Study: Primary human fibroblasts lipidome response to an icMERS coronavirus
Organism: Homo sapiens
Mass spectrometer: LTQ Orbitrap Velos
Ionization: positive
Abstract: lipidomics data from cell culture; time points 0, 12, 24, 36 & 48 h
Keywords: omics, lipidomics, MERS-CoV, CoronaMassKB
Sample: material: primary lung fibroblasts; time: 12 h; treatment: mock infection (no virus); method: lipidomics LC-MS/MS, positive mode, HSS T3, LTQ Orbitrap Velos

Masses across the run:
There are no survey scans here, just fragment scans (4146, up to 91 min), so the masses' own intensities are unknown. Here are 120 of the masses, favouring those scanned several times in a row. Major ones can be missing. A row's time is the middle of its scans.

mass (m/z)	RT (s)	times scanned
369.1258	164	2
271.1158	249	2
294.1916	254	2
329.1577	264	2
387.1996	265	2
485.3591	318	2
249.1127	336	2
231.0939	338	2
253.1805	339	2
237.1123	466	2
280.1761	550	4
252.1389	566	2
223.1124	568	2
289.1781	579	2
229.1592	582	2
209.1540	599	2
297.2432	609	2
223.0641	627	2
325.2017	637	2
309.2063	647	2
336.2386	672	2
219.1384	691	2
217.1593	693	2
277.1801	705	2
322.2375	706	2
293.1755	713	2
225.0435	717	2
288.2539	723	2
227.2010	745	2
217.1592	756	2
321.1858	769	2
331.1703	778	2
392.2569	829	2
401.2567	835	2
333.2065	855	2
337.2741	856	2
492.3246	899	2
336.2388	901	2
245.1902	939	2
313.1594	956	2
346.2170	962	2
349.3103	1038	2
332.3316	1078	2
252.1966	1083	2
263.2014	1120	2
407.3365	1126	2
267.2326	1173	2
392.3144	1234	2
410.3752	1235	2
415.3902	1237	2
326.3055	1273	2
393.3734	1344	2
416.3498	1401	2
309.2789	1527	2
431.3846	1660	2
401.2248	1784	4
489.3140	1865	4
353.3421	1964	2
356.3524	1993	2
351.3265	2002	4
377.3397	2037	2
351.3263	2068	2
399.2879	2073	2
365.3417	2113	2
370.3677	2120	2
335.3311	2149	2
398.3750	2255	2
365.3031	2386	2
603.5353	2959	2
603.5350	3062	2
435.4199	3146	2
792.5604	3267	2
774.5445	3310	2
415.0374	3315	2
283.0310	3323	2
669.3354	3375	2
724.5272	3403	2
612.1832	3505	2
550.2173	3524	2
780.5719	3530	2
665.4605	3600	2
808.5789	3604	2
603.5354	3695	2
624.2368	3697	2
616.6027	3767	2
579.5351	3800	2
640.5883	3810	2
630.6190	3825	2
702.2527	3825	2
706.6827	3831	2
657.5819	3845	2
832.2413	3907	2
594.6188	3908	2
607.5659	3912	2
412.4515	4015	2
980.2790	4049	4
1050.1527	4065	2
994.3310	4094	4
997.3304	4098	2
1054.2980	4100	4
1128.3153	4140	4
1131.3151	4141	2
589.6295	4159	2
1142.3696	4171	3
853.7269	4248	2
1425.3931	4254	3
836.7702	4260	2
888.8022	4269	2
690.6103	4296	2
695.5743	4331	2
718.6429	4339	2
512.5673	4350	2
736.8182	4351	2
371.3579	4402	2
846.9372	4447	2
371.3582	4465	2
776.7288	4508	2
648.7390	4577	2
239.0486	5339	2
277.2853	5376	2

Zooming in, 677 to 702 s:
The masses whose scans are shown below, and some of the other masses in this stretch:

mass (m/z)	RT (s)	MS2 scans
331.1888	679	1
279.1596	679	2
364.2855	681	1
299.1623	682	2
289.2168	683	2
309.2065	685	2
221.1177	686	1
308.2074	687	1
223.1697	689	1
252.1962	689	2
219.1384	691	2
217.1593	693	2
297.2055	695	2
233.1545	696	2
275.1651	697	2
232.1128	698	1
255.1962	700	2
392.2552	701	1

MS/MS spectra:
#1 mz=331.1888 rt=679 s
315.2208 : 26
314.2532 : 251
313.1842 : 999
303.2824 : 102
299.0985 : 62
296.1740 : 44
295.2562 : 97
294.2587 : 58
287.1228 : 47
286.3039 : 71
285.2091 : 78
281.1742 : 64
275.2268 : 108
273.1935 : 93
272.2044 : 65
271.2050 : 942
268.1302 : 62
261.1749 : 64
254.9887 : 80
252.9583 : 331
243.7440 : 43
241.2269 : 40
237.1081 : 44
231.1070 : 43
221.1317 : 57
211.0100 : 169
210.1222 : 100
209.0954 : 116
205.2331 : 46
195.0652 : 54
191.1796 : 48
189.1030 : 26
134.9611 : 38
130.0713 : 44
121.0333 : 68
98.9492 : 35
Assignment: Tentative composition C18H28NaO4+. Much of the strong signal is not assigned to this ion.

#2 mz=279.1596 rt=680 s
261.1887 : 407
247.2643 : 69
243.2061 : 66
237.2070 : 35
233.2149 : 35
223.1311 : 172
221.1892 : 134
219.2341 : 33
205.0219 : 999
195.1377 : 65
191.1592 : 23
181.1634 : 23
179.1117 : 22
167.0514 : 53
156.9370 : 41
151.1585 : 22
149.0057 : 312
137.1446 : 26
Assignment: Ion formula C16H23O4+; adduct and structure open. This scan alone may not settle the call. Much of the strong signal is not assigned to this ion.

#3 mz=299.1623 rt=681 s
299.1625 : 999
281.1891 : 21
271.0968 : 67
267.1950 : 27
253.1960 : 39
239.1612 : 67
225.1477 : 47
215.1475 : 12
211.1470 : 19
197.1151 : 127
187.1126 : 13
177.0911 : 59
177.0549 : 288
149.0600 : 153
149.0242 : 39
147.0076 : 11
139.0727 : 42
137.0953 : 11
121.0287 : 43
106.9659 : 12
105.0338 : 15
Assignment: Tentative composition C17H24NaO3+.
Assigned peaks:
  299.1625 precursor
  197.1151 C9H18NaO3+
  187.1126 C13H15O+
  177.0911 C11H13O2+
  177.0549 C10H9O3+
  149.0600 C9H9O2+
  149.0242 C8H5O3+
  139.0727 C6H12NaO2+
  121.0287 C7H5O2+
  105.0338 C7H5O+

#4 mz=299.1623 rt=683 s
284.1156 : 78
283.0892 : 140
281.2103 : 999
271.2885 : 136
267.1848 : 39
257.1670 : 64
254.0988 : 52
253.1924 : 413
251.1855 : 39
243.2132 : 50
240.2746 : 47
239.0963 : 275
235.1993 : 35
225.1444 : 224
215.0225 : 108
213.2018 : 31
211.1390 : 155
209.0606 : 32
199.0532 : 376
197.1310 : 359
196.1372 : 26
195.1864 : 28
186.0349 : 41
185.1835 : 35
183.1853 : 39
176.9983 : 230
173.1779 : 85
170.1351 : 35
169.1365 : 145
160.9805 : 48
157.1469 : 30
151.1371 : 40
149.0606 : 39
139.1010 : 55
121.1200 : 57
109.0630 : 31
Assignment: Tentative composition C17H24NaO3+. This scan alone may not settle the call. Much of the strong signal is not assigned to this ion.

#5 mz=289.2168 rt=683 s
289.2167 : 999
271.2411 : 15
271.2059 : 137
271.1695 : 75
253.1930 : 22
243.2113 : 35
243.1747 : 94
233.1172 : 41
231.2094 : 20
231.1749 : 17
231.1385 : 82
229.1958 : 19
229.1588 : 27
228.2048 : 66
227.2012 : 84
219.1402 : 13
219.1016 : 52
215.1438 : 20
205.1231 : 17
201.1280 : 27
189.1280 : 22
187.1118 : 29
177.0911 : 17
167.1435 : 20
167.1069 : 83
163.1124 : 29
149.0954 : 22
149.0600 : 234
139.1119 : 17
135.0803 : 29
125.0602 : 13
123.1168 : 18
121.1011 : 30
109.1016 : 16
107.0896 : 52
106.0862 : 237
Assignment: Ion formula C19H29O2+; adduct and structure open.
Assigned peaks:
  289.2167 precursor
  271.2059 C19H27O+
  243.2113 C18H27+
  243.1747 C17H23O+
  231.1749 C16H23O+
  231.1385 C15H19O2+
  229.1958 C17H25+
  229.1588 C16H21O+
  215.1438 C15H19O+
  205.1231 C13H17O2+
  201.1280 C14H17O+
  189.1280 C13H17O+
  187.1118 C13H15O+
  177.0911 C11H13O2+
  167.1435 C11H19O+
  167.1069 C10H15O2+
  163.1124 C11H15O+
  149.0954 C10H13O+
  149.0600 C9H9O2+
  139.1119 C9H15O+
  135.0803 C9H11O+
  125.0602 C7H9O2+
  123.1168 C9H15+
  121.1011 C9H13+
  109.1016 C8H13+

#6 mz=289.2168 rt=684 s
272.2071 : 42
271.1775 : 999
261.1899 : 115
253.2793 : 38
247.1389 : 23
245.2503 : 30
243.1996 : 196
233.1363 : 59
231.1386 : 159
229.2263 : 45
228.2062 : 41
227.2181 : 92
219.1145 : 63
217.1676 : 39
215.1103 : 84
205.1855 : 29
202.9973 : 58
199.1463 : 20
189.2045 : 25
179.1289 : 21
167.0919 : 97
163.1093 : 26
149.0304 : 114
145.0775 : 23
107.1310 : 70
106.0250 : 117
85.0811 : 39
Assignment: Ion formula C19H29O2+; adduct and structure open. This scan alone may not settle the call. Much of the strong signal is not assigned to this ion.

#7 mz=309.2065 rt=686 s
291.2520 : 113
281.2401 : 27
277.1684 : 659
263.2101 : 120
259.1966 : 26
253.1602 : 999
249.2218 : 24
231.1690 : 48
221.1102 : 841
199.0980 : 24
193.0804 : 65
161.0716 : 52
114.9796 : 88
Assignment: Ion formula C18H29O4+; adduct and structure open. This scan alone may not settle the call. Much of the strong signal is not assigned to this ion.

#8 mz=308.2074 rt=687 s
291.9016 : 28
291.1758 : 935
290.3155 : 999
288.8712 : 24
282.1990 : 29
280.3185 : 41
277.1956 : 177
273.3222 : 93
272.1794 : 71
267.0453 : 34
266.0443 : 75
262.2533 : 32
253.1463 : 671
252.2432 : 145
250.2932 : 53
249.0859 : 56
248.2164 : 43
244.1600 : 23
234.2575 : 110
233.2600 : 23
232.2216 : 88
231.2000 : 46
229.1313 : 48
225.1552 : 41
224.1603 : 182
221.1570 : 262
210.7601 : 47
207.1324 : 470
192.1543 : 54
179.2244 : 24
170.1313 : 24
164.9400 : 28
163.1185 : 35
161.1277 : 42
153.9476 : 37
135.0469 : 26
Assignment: Tentative composition C14H30NO6+. Another ion of the same compound would help confirm this. Much of the strong signal is not assigned to this ion.

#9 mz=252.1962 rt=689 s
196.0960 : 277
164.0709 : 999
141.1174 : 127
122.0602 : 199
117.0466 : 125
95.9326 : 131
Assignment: Tentative composition C15H26NO2+. This scan alone may not settle the call.

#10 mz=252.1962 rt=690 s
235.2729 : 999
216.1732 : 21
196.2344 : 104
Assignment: Tentative composition C15H26NO2+. Much of the strong signal is not assigned to this ion.

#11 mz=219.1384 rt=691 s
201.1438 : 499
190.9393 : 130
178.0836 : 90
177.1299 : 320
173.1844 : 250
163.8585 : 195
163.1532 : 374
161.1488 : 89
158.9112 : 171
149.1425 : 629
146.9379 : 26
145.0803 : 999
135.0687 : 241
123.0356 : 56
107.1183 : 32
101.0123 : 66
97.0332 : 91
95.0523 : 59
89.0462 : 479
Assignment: Ion formula C14H19O2+; adduct and structure open. This scan alone may not settle the call. Much of the strong signal is not assigned to this ion.

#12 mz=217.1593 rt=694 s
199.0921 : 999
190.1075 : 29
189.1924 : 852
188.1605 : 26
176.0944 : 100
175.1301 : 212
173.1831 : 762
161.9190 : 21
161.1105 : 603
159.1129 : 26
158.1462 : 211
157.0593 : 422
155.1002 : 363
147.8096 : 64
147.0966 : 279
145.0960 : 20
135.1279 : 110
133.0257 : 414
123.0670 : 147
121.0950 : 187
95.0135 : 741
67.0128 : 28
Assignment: Ion formula C15H21O+; adduct and structure open. This scan alone may not settle the call. Much of the strong signal is not assigned to this ion.

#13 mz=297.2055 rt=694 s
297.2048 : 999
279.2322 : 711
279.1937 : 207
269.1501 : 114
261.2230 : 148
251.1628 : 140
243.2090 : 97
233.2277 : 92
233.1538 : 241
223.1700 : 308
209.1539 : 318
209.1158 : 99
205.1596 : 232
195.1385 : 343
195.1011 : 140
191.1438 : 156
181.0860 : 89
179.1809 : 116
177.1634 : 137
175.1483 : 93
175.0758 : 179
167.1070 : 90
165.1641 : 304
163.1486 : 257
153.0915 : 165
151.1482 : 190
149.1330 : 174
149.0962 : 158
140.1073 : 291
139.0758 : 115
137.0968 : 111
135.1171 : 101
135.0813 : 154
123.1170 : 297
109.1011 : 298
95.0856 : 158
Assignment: Losses from the precursor: C2H6O to 251.1628, C5H8O4 to 165.1641, C6H10O4 to 151.1482. By mass alone: 165.1641 C12H21+, 163.1486 C12H19+, 151.1482 C11H19+, 149.1330 C11H17+, 149.0962 C10H13O+, 137.0968 C9H13O+, 135.1171 C10H15+, 135.0813 C9H11O+, 123.1170 C9H15+, 109.1011 C8H13+, 95.0856 C7H11+. No formula scored well. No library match.

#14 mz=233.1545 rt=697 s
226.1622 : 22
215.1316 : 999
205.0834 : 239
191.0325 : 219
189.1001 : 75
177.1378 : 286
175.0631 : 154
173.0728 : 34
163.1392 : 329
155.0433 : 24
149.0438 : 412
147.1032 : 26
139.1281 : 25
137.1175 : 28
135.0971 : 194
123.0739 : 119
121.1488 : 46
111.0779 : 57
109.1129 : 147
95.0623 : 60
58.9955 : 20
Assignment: Ion formula C15H21O2+; adduct and structure open. This scan alone may not settle the call. Much of the strong signal is not assigned to this ion.

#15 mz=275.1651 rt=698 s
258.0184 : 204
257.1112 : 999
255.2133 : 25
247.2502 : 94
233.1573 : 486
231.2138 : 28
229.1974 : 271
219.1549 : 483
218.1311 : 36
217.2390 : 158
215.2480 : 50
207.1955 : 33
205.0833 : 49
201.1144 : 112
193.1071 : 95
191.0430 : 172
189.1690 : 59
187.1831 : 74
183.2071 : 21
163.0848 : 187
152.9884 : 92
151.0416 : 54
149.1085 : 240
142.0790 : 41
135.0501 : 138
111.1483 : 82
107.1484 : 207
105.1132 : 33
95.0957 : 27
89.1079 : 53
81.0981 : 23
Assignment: Ion formula C17H23O3+; adduct and structure open. This scan alone may not settle the call. Much of the strong signal is not assigned to this ion.

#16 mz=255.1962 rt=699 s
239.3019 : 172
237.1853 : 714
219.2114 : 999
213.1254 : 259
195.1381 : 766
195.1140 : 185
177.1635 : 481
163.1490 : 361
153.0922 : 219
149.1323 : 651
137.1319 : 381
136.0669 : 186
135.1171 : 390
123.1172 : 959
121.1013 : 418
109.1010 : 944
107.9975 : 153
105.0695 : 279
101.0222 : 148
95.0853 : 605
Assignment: Likely formula C15H26O3 ([M+H]+, ion C15H27O3+).
Assigned peaks:
  237.1853 C15H25O2+
  195.1381 C12H19O2+
  177.1635 C13H21+
  163.1490 C12H19+
  153.0922 C9H13O2+
  149.1323 C11H17+
  137.1319 C10H17+
  135.1171 C10H15+
  123.1172 C9H15+
  121.1013 C9H13+
  109.1010 C8H13+
  105.0695 C8H9+
  95.0853 C7H11+

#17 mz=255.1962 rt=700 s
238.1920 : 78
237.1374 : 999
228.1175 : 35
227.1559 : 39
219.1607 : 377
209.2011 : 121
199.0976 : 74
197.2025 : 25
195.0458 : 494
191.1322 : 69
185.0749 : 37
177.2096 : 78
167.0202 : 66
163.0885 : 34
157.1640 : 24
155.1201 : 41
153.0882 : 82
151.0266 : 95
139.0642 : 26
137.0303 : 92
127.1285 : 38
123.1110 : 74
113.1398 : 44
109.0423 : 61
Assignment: Ion formula C15H27O3+; adduct and structure open. This scan alone may not settle the call. Much of the strong signal is not assigned to this ion.

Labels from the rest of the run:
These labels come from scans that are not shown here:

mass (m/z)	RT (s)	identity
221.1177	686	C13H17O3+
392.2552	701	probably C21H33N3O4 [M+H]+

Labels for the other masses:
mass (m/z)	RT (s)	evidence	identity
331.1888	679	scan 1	tentatively C18H28NaO4+ (the spectrum may be mixed)
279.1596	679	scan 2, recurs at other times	probably C16H23O4+ (the spectrum may be mixed) (perhaps background, or a peak's tail)
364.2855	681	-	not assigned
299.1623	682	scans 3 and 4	tentatively C17H24NaO3+
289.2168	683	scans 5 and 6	C19H29O2+
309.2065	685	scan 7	probably C18H29O4+ (the spectrum may be mixed)
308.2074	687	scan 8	tentatively C14H30NO6+ (the spectrum may be mixed)
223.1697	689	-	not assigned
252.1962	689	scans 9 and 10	tentatively C15H26NO2+
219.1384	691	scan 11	probably C14H19O2+ (the spectrum may be mixed)
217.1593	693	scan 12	probably C15H21O+ (the spectrum may be mixed)
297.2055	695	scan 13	not assigned
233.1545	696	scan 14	probably C15H21O2+ (the spectrum may be mixed)
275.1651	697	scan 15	probably C17H23O3+ (the spectrum may be mixed)
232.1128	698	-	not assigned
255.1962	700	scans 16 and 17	probably C15H26O3 [M+H]+